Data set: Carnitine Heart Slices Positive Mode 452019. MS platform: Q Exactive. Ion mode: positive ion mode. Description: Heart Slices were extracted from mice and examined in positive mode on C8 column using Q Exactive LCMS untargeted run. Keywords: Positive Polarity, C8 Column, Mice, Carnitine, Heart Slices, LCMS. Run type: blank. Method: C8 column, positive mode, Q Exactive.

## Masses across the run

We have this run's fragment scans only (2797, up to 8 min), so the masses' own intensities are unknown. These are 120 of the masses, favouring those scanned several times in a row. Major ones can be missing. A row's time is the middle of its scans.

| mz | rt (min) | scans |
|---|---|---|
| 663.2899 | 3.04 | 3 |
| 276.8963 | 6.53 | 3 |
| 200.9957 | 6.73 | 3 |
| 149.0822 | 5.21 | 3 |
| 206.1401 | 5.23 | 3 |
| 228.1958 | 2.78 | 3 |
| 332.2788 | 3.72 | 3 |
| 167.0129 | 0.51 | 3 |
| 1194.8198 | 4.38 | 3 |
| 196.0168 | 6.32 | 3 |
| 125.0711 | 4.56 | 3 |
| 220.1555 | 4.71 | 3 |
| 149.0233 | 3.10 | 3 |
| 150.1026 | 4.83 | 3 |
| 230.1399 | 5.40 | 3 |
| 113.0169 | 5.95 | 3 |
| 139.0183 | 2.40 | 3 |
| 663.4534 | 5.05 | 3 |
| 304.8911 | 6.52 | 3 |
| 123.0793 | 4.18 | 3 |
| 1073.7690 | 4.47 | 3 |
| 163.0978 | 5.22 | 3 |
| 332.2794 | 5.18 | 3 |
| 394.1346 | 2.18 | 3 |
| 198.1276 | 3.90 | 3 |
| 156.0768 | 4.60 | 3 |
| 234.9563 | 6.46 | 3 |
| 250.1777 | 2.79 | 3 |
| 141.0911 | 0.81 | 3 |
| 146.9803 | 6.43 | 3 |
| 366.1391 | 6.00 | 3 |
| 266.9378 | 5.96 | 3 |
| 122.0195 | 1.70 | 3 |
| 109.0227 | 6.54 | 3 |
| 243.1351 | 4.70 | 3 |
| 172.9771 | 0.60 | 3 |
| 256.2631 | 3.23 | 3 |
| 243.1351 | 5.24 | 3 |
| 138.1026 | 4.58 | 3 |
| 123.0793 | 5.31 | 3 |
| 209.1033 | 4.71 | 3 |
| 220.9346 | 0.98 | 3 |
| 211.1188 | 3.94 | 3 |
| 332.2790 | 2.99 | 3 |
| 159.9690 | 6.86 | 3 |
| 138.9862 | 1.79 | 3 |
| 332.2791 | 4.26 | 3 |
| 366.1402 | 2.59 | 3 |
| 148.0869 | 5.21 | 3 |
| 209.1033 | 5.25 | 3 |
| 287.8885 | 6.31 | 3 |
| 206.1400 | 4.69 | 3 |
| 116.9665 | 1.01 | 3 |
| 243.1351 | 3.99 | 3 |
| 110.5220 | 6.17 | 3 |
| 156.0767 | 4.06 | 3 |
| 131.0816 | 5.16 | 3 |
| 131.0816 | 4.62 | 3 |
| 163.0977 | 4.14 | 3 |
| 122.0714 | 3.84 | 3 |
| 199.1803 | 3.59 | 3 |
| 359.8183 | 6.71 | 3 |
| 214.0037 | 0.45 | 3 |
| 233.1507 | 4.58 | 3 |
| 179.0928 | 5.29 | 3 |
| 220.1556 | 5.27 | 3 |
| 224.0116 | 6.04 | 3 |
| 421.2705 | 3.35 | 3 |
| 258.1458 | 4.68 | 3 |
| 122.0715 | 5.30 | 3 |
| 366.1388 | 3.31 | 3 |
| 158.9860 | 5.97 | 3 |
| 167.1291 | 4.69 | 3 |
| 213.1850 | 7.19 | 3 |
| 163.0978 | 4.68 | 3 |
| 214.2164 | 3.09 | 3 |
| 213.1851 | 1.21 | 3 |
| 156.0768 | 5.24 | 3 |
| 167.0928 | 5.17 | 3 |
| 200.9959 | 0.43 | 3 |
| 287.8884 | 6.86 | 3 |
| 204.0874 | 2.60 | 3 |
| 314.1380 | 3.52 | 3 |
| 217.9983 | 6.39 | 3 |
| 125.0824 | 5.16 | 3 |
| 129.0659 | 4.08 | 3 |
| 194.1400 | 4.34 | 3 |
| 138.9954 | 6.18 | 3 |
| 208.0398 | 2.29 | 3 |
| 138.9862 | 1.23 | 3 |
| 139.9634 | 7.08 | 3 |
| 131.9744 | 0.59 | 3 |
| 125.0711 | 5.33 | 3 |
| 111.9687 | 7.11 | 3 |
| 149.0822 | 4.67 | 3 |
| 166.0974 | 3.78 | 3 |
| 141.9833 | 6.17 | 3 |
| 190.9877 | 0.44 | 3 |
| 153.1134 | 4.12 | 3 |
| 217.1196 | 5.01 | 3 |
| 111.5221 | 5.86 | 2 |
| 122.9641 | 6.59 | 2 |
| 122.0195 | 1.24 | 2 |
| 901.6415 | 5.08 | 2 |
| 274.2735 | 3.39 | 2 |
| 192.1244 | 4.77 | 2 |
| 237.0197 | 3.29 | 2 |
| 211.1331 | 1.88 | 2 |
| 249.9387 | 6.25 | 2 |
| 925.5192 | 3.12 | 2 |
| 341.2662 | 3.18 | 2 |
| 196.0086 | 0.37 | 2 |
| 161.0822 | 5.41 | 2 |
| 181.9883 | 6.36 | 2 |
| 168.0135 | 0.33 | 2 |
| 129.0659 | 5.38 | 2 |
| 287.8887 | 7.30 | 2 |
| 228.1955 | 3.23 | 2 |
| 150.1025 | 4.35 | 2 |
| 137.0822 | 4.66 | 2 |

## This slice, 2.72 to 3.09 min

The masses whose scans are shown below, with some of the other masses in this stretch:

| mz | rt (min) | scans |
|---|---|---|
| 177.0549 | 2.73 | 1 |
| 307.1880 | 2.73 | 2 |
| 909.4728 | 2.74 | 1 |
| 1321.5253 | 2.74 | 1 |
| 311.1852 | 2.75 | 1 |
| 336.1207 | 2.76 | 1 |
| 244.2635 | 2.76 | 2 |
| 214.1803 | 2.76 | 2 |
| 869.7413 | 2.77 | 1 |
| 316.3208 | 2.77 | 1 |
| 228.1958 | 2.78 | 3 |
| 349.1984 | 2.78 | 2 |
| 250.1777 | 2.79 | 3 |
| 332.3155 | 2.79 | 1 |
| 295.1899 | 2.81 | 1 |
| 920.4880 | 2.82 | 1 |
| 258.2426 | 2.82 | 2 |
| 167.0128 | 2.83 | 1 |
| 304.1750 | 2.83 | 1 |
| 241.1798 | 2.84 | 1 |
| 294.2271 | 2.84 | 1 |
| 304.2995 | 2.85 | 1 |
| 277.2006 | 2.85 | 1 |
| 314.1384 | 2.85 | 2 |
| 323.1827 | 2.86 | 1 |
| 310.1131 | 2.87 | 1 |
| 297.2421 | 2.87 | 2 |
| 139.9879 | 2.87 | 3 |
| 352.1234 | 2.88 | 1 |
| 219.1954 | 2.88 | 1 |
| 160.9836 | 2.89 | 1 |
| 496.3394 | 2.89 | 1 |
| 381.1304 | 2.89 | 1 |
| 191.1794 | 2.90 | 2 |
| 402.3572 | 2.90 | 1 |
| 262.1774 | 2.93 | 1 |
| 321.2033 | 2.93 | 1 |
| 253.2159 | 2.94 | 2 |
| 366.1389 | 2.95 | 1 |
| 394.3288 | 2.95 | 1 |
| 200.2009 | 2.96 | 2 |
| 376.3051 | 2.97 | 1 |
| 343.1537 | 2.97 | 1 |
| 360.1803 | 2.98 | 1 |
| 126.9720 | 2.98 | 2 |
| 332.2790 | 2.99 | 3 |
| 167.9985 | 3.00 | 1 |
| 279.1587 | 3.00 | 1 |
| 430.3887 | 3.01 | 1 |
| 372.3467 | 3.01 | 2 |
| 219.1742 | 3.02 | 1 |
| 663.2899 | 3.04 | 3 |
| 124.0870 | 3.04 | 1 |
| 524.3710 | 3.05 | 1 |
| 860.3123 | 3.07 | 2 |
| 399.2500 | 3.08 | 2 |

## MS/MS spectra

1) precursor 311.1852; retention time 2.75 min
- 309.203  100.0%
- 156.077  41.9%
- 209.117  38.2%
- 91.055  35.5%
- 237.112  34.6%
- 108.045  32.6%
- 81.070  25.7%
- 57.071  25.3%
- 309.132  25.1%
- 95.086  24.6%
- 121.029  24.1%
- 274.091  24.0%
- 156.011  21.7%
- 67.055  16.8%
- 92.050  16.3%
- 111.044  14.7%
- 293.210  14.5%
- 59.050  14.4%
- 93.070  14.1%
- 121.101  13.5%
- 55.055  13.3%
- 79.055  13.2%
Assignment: Ion formula probably C17H27O5+.
Peak formulas, by exact mass:
- 237.112 = C13H17O4+ (C4H10O lost)
- 209.117 = C12H17O3+
- 121.101 = C9H13+
- 121.029 = C7H5O2+
- 111.044 = C6H7O2+
- 95.086 = C7H11+
- 93.070 = C7H9+
- 91.055 = C7H7+
- 81.070 = C6H9+
- 79.055 = C6H7+
- 67.055 = C5H7+
- 59.050 = C3H7O+
- 57.071 = C4H9+
- 55.055 = C4H7+

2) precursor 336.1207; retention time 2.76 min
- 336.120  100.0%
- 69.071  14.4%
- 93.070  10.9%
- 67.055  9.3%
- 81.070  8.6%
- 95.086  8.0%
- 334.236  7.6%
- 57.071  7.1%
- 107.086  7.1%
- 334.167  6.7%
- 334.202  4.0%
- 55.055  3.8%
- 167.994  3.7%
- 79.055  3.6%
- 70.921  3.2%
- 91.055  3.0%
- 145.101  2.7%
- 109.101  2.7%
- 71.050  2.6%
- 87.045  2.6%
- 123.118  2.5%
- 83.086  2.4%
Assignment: [M+Na]+ of C18H19NO4, probably Coumarin 314, CCOC(=O)c1cc2cc3c4c(c2oc1=O)CCCN4CCC3. This ion alone may not settle the call.
Peak formulas, by exact mass:
- 336.120 = precursor
- 145.101 = C11H13+
- 123.118 = C9H15+
- 109.101 = C8H13+
- 107.086 = C8H11+
- 95.086 = C7H11+
- 93.070 = C7H9+
- 91.055 = C7H7+ benzyl/tropylium
- 87.045 = C4H7O2+
- 83.086 = C6H11+
- 81.070 = C6H9+
- 79.055 = C6H7+
- 71.050 = C4H7O+
- 69.071 = C5H9+
- 67.055 = C5H7+
- 57.071 = C4H9+
- 55.055 = C4H7+

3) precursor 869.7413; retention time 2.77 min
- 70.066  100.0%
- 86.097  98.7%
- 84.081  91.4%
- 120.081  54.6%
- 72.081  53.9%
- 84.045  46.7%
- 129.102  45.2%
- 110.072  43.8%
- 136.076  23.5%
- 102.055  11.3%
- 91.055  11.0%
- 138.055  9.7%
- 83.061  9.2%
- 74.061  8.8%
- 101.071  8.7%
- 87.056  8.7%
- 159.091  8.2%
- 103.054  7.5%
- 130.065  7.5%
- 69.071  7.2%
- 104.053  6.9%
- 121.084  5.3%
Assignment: Fragments with one fitting formula: 138.055 C7H8NO2+, 136.076 C8H10NO+, 130.065 C9H8N+, 129.102 C6H13N2O+, 120.081 C8H10N+, 110.072 C5H8N3+, 103.054 C8H7+, 102.055 C4H8NO2+, 101.071 C4H9N2O+, 91.055 C7H7+, 87.056 C3H7N2O+, 86.097 C5H12N+, 84.081 C5H10N+, 84.045 C4H6NO+, 83.061 C4H7N2+, 74.061 C3H8NO+, 72.081 C4H10N+, 70.066 C4H8N+, 69.071 C5H9+. Formula: undetermined. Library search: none.

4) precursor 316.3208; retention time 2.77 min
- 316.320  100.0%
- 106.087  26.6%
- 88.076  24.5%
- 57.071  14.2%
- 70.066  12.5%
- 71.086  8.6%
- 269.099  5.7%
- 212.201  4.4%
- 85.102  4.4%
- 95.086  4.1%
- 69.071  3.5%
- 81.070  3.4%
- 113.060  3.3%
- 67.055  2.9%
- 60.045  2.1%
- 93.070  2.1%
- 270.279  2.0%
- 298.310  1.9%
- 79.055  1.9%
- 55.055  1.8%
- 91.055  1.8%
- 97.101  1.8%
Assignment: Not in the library, but it fragments like Lauryldiethanolamine (CCCCCCCCCCCCN(CCO)CCO) offset by +42.0470 = +C3H6. Ion C19H42NO2+, neutral C19H41NO2. The formula is firmer than the structure.
Peak formulas, by exact mass:
- 316.320 = precursor
- 106.087 = C4H12NO2+
- 97.101 = C7H13+
- 88.076 = C4H10NO+
- 85.102 = C6H13+
- 71.086 = C5H11+
- 70.066 = C4H8N+
- 69.071 = C5H9+
- 60.045 = C2H6NO+
- 57.071 = C4H9+
- 55.055 = C4H7+

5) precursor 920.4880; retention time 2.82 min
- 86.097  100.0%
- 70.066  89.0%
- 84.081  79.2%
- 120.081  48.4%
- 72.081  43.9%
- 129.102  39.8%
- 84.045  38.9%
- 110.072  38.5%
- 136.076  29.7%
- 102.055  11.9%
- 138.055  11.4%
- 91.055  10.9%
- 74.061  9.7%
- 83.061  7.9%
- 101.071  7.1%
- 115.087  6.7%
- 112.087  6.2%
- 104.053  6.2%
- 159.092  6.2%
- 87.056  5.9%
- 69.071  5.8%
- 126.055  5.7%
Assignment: Fragments with one fitting formula: 159.092 C10H11N2+, 138.055 C7H8NO2+, 136.076 C8H10NO+, 129.102 C6H13N2O+, 126.055 C6H8NO2+, 120.081 C8H10N+, 115.087 C5H11N2O+, 112.087 C5H10N3+, 110.072 C5H8N3+, 102.055 C4H8NO2+, 101.071 C4H9N2O+, 91.055 C7H7+, 87.056 C3H7N2O+, 86.097 C5H12N+, 84.081 C5H10N+, 84.045 C4H6NO+, 83.061 C4H7N2+, 74.061 C3H8NO+, 72.081 C4H10N+, 70.066 C4H8N+, 69.071 C5H9+. Formula: undetermined. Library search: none.

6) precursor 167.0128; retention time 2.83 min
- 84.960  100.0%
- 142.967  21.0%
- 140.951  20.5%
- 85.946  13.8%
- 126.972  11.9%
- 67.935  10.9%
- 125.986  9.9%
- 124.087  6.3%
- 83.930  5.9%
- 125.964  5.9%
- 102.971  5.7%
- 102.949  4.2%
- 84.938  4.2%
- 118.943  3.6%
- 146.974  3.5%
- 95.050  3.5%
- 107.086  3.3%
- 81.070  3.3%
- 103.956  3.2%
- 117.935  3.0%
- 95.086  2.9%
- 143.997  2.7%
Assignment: Likely inorganic or metal-containing ion.

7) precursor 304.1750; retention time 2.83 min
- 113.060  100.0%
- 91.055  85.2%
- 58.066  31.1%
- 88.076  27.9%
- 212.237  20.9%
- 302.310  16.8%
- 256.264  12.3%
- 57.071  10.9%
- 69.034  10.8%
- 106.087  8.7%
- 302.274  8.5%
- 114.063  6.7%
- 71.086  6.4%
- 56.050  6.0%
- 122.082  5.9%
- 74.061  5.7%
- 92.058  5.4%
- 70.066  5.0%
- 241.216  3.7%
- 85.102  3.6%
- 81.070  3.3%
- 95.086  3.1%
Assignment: The ion is C14H26NO6+. This scan alone may not settle the call.
Peak formulas, by exact mass:
- 113.060 = C6H9O2+
- 91.055 = C7H7+
- 71.086 = C5H11+
- 69.034 = C4H5O+
- 57.071 = C4H9+

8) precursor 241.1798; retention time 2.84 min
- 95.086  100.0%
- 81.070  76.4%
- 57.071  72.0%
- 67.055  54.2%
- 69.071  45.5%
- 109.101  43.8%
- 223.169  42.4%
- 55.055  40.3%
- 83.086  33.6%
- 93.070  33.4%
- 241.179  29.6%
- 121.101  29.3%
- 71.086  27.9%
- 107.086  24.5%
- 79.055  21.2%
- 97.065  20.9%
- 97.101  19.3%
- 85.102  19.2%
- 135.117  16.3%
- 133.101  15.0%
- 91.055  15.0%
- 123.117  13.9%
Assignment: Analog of FA 18:3;O; mass difference -54.0470, -C4H6. Formula C14H24O3, [M+H]+. The link is tentative.
Peak formulas, by exact mass:
- 241.179 = precursor
- 223.169 = C14H23O2+ (H2O lost)
- 135.117 = C10H15+
- 123.117 = C9H15+
- 121.101 = C9H13+
- 109.101 = C8H13+
- 107.086 = C8H11+
- 97.101 = C7H13+
- 97.065 = C6H9O+
- 95.086 = C7H11+
- 93.070 = C7H9+
- 91.055 = C7H7+
- 85.102 = C6H13+
- 83.086 = C6H11+
- 81.070 = C6H9+
- 79.055 = C6H7+
- 71.086 = C5H11+
- 69.071 = C5H9+
- 67.055 = C5H7+
- 57.071 = C4H9+
- 55.055 = C4H7+

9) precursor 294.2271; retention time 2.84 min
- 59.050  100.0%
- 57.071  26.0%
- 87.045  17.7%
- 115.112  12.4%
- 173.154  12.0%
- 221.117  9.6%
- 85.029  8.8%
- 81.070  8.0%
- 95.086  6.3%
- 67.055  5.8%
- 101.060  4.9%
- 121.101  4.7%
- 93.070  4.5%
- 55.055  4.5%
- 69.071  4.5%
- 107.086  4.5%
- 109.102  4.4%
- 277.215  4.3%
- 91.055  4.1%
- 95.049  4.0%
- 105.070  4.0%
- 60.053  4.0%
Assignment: C14H32NO5+; most likely C14H28O5 as [M+NH4]+. No structure assigned.
Peak formulas, by exact mass:
- 173.154 = C10H21O2+
- 121.101 = C9H13+
- 115.112 = C7H15O+
- 109.102 = C8H13+
- 107.086 = C8H11+
- 105.070 = C8H9+
- 101.060 = C5H9O2+
- 95.086 = C7H11+
- 95.049 = C6H7O+
- 93.070 = C7H9+
- 91.055 = C7H7+
- 87.045 = C4H7O2+
- 85.029 = C4H5O2+
- 81.070 = C6H9+
- 69.071 = C5H9+
- 67.055 = C5H7+
- 59.050 = C3H7O+
- 57.071 = C4H9+
- 55.055 = C4H7+

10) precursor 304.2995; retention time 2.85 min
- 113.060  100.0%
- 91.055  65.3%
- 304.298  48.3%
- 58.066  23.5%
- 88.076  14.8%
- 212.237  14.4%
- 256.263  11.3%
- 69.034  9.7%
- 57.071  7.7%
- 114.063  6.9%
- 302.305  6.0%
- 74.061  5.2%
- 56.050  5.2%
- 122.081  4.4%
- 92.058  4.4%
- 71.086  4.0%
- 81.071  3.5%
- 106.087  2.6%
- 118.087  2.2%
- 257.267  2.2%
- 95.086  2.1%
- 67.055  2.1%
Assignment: The ion is C21H38N+.

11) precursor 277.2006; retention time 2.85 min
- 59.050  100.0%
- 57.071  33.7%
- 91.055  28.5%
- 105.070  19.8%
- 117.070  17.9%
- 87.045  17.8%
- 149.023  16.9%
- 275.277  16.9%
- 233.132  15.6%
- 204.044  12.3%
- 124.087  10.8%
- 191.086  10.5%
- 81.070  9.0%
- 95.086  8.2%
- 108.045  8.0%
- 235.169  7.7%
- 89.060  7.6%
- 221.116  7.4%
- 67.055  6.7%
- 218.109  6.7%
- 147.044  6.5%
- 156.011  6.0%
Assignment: C14H29O5+; most likely C14H28O5 as [M+H]+. No structure assigned.
Peak formulas, by exact mass:
- 117.070 = C9H9+
- 105.070 = C8H9+
- 95.086 = C7H11+
- 91.055 = C7H7+
- 89.060 = C4H9O2+
- 87.045 = C4H7O2+
- 81.070 = C6H9+
- 67.055 = C5H7+
- 59.050 = C3H7O+
- 57.071 = C4H9+

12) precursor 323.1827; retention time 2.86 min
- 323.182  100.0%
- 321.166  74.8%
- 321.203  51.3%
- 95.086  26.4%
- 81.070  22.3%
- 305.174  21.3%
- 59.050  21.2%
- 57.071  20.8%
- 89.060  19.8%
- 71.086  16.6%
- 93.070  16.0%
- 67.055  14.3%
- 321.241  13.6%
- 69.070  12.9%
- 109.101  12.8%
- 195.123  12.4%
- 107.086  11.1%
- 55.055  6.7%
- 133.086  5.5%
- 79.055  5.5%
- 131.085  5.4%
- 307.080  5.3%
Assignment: Fragments with one fitting formula: 133.086 C6H13O3+, 109.101 C8H13+, 107.086 C8H11+, 95.086 C7H11+, 93.070 C7H9+, 89.060 C4H9O2+, 81.070 C6H9+, 79.055 C6H7+, 71.086 C5H11+, 69.070 C5H9+, 67.055 C5H7+, 59.050 C3H7O+, 57.071 C4H9+. Formula: undetermined. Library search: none.

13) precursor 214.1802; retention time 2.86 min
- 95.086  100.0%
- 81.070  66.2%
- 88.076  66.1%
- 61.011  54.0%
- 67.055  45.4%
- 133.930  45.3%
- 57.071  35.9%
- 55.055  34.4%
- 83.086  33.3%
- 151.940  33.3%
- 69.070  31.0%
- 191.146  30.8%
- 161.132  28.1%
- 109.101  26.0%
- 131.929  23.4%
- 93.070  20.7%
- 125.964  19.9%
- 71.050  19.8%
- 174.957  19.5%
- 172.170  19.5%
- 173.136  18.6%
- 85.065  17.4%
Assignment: The ion is C12H24NO2+.
Peak formulas, by exact mass:
- 172.170 = C10H22NO+ (C2H2O lost)
- 161.132 = C12H17+ (2 H2O + NH3 lost)
- 109.101 = C8H13+
- 95.086 = C7H11+
- 93.070 = C7H9+
- 85.065 = C5H9O+
- 83.086 = C6H11+
- 81.070 = C6H9+
- 71.050 = C4H7O+
- 69.070 = C5H9+
- 67.055 = C5H7+
- 57.071 = C4H9+
- 55.055 = C4H7+

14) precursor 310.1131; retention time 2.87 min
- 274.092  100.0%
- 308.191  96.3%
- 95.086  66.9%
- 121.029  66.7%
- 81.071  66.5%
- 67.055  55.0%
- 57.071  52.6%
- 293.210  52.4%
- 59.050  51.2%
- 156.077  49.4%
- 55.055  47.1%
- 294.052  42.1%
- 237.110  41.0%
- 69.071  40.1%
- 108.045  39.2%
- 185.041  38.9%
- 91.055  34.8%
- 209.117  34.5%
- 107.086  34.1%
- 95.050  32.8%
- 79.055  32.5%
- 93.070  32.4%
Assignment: [M+H]+ of C11H19NO9; a weak lead is N-acetylneuraminate, CC(=O)NC1C(O)CC(O)(C(=O)O)OC1C(O)C(O)CO or something close to it.
Structure candidates for C11H19NO9 [M+H]+, most likely first:
- N-acetylneuraminate, CC(=O)NC1C(O)CC(O)(C(=O)O)OC1C(O)C(O)CO (0.26)
- Aceneuramic acid, CC(=O)NC(C(O)CC(=O)C(=O)O)C(O)C(O)C(O)CO (0.21)
- CC(=O)NC(C(O)C(O)CO)C1OC(O)(C(=O)O)CC1O (0.08)
- CC(=O)NC1C(O)CC2(OC1C(O)C(O)CO)OC2(O)O (0.06)
- CC(=O)NC1C(O)CC(O)(OC=O)OC1C(O)C(O)CO (0.03)
- other (0.36)
Peak formulas, by exact mass:
- 274.092 = C11H16NO7+ (2 H2O lost)
- 121.029 = C7H5O2+
- 108.045 = C6H6NO+
- 107.086 = C8H11+
- 95.086 = C7H11+
- 95.050 = C6H7O+
- 93.070 = C7H9+
- 91.055 = C7H7+
- 81.071 = C6H9+
- 79.055 = C6H7+
- 69.071 = C5H9+
- 67.055 = C5H7+
- 59.050 = C3H7O+
- 57.071 = C4H9+
- 55.055 = C4H7+

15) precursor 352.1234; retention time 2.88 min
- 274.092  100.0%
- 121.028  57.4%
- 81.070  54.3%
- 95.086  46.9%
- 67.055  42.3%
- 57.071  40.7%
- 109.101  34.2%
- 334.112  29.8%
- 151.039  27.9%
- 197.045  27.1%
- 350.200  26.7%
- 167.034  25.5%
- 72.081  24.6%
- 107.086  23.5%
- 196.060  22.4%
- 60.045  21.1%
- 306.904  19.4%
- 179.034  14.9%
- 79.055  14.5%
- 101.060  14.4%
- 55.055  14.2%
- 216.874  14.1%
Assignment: C13H22NO10+; most likely C13H21NO10 as [M+H]+. No structure assigned.
Structure candidates for C13H21NO10 [M+H]+, most likely first:
- N-Acetyl-9-O-acetylneuraminic acid, CC(=O)NC1C(O)CC(O)(C(=O)O)OC1C(O)C(O)COC(C)=O (0.12)
- CC(=O)NC1C(OC(C)=O)CC(O)(C(=O)O)OC1C(O)C(O)CO (0.10)
- 7-O-Acetyl-N-acetylneuraminic acid, CC(=O)NC1C(O)CC(O)(C(=O)O)OC1C(OC(C)=O)C(O)CO (0.04)
- CC(=O)NC1C(O)CC(OC(C)=O)(C(=O)O)OC1C(O)C(O)CO (0.03)
- other (0.71)
Peak formulas, by exact mass:
- 179.034 = C9H7O4+
- 167.034 = C8H7O4+
- 151.039 = C8H7O3+
- 121.028 = C7H5O2+
- 109.101 = C8H13+
- 107.086 = C8H11+
- 101.060 = C5H9O2+
- 95.086 = C7H11+
- 81.070 = C6H9+
- 79.055 = C6H7+
- 72.081 = C4H10N+
- 67.055 = C5H7+
- 60.045 = C2H6NO+
- 57.071 = C4H9+
- 55.055 = C4H7+

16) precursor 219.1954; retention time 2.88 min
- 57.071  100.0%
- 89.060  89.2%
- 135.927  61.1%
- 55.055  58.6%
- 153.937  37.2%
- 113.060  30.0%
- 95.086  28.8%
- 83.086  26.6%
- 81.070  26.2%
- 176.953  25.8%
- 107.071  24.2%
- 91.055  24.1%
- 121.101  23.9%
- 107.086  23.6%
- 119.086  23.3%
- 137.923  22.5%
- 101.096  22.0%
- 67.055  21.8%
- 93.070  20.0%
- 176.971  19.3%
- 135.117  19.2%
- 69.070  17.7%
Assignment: C12H27O3+; most likely C12H26O3 as [M+H]+. No structure assigned. Class: Organooxygen compounds.
Structure candidates for C12H26O3 [M+H]+, most likely first:
- 1-[2-(2-butoxyethoxy)ethoxy]butane, CCCCOCCOCCOCCCC (0.48)
- other (0.52)
Peak formulas, by exact mass:
- 135.117 = C10H15+
- 121.101 = C9H13+
- 107.086 = C8H11+
- 107.071 = C4H11O3+
- 101.096 = C6H13O+
- 95.086 = C7H11+
- 93.070 = C7H9+
- 83.086 = C6H11+
- 81.070 = C6H9+
- 69.070 = C5H9+
- 67.055 = C5H7+
- 57.071 = C4H9+
- 55.055 = C4H7+

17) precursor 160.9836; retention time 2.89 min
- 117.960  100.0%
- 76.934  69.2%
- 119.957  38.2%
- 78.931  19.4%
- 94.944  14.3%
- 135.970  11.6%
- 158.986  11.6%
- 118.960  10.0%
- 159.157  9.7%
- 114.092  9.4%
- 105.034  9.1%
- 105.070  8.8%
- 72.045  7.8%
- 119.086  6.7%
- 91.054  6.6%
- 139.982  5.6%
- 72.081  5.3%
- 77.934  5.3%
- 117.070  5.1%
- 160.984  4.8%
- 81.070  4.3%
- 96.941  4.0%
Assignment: Likely inorganic or metal-containing ion.

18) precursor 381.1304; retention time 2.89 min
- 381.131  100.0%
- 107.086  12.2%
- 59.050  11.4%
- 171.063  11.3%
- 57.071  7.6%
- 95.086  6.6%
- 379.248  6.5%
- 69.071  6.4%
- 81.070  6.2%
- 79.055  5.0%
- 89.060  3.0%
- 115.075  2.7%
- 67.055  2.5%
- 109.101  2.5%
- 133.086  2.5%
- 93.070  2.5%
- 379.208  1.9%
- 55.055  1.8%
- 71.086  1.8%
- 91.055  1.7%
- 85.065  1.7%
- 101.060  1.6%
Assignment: Ion formula probably C20H22NaO6+.
Structure candidates for C20H22O6 [M+Na]+, most likely first:
- Triptonide, CC(C)C12OC1C1OC13C1(C)CCC4=C(COC4=O)C1CC1OC13C2=O (0.24)
- other (0.76)
Peak formulas, by exact mass:
- 381.131 = precursor
- 171.063 = C6H12NaO4+
- 133.086 = C6H13O3+
- 115.075 = C6H11O2+
- 109.101 = C8H13+
- 107.086 = C8H11+
- 101.060 = C5H9O2+
- 95.086 = C7H11+
- 93.070 = C7H9+
- 91.055 = C7H7+
- 89.060 = C4H9O2+
- 85.065 = C5H9O+
- 81.070 = C6H9+
- 79.055 = C6H7+
- 71.086 = C5H11+
- 69.071 = C5H9+
- 67.055 = C5H7+
- 59.050 = C3H7O+
- 57.071 = C4H9+
- 55.055 = C4H7+

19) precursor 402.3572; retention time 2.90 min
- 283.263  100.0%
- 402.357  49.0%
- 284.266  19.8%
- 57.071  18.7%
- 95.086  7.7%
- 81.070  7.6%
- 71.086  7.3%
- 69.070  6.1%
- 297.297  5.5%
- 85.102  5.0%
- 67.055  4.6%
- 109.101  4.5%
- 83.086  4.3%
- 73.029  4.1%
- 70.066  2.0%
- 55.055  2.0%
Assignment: The ion is C23H48NO4+.

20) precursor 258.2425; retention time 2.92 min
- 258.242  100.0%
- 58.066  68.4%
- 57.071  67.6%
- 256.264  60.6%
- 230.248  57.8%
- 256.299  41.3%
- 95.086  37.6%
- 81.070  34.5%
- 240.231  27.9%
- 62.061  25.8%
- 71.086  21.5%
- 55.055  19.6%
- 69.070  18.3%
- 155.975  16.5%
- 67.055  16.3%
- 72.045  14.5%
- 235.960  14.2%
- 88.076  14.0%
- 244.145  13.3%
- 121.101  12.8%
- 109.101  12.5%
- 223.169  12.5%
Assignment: The ion is C15H32NO2+.
Peak formulas, by exact mass:
- 258.242 = precursor
- 230.248 = C14H32NO+ (CO lost)
- 121.101 = C9H13+
- 109.101 = C8H13+
- 95.086 = C7H11+
- 81.070 = C6H9+
- 71.086 = C5H11+
- 69.070 = C5H9+
- 67.055 = C5H7+
- 57.071 = C4H9+
- 55.055 = C4H7+

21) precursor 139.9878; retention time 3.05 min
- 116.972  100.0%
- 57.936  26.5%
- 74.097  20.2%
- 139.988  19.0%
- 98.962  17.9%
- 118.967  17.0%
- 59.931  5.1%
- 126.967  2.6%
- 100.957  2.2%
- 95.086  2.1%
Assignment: Likely inorganic or metal-containing ion.

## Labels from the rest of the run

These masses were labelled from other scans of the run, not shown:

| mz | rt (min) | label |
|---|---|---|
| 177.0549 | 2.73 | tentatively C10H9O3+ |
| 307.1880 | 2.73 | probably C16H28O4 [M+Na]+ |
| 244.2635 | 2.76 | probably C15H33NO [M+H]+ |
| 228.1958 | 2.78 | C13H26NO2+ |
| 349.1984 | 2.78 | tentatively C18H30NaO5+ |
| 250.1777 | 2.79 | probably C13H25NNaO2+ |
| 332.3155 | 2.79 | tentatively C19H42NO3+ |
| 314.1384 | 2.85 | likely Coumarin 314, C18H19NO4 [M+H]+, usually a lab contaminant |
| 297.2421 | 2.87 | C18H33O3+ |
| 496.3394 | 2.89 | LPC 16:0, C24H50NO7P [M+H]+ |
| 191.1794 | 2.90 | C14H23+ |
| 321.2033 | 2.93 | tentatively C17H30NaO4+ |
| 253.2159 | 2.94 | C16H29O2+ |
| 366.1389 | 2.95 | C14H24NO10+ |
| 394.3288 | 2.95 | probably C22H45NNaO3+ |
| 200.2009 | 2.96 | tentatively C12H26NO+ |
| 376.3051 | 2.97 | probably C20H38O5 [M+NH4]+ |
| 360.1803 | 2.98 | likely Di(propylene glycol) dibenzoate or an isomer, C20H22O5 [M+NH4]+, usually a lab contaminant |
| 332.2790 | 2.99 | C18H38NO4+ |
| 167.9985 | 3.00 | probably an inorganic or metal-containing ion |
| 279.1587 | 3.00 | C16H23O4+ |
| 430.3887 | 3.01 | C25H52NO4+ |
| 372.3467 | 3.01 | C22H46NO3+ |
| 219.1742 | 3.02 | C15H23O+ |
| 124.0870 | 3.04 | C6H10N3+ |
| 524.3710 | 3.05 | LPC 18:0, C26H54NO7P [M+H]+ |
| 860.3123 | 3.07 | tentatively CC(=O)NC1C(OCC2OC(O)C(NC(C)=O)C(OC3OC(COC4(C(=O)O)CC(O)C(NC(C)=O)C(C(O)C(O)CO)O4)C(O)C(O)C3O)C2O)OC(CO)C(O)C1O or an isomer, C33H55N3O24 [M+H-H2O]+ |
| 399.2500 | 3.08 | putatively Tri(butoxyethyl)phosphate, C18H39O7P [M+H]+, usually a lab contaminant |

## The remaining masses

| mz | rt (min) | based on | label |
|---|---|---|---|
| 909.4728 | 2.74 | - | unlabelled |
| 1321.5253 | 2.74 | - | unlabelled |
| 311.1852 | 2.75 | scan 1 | tentatively C17H27O5+ |
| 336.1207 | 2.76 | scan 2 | likely Coumarin 314, C18H19NO4 [M+Na]+, usually a lab contaminant |
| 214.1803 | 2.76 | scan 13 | C12H24NO2+ |
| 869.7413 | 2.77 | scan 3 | unlabelled |
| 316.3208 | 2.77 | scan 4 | C19H42NO2+ |
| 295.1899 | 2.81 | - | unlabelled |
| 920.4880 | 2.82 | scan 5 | unlabelled |
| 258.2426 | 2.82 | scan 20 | C15H32NO2+ |
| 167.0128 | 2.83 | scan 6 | probably an inorganic or metal-containing ion |
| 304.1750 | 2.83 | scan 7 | probably C14H26NO6+ |
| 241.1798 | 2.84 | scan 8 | probably C14H24O3 [M+H]+ |
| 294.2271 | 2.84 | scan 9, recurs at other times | probably C14H28O5 [M+NH4]+ (perhaps background, or a peak's tail) |
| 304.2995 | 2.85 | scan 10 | probably C21H38N+ |
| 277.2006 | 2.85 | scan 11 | probably C14H28O5 [M+H]+ |
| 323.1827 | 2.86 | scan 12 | unlabelled |
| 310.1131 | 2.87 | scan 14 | tentatively N-acetylneuraminate or an isomer, C11H19NO9 [M+H]+ |
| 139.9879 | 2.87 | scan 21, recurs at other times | probably an inorganic or metal-containing ion (perhaps background, or a peak's tail) |
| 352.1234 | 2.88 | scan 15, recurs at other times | probably C13H21NO10 [M+H]+ (perhaps background, or a peak's tail) |
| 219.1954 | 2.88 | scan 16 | probably C12H26O3 [M+H]+ |
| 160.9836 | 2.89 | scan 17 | probably an inorganic or metal-containing ion |
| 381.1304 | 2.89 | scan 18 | tentatively C20H22NaO6+ |
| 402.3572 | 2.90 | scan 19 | probably C23H48NO4+ |
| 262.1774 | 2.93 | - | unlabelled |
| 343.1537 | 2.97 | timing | probably [M+H]+ of the molecule that gives 360.1803 (likely Di(propylene glycol) dibenzoate or an isomer), usually a lab contaminant |
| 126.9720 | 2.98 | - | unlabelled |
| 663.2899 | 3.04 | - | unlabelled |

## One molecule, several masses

- At 2.98 min, 2 masses probably come from one molecule, likely Di(propylene glycol) dibenzoate or an isomer (C20H22O5), usually a lab contaminant: 360.1803 [M+NH4]+ and 343.1537 [M+H]+.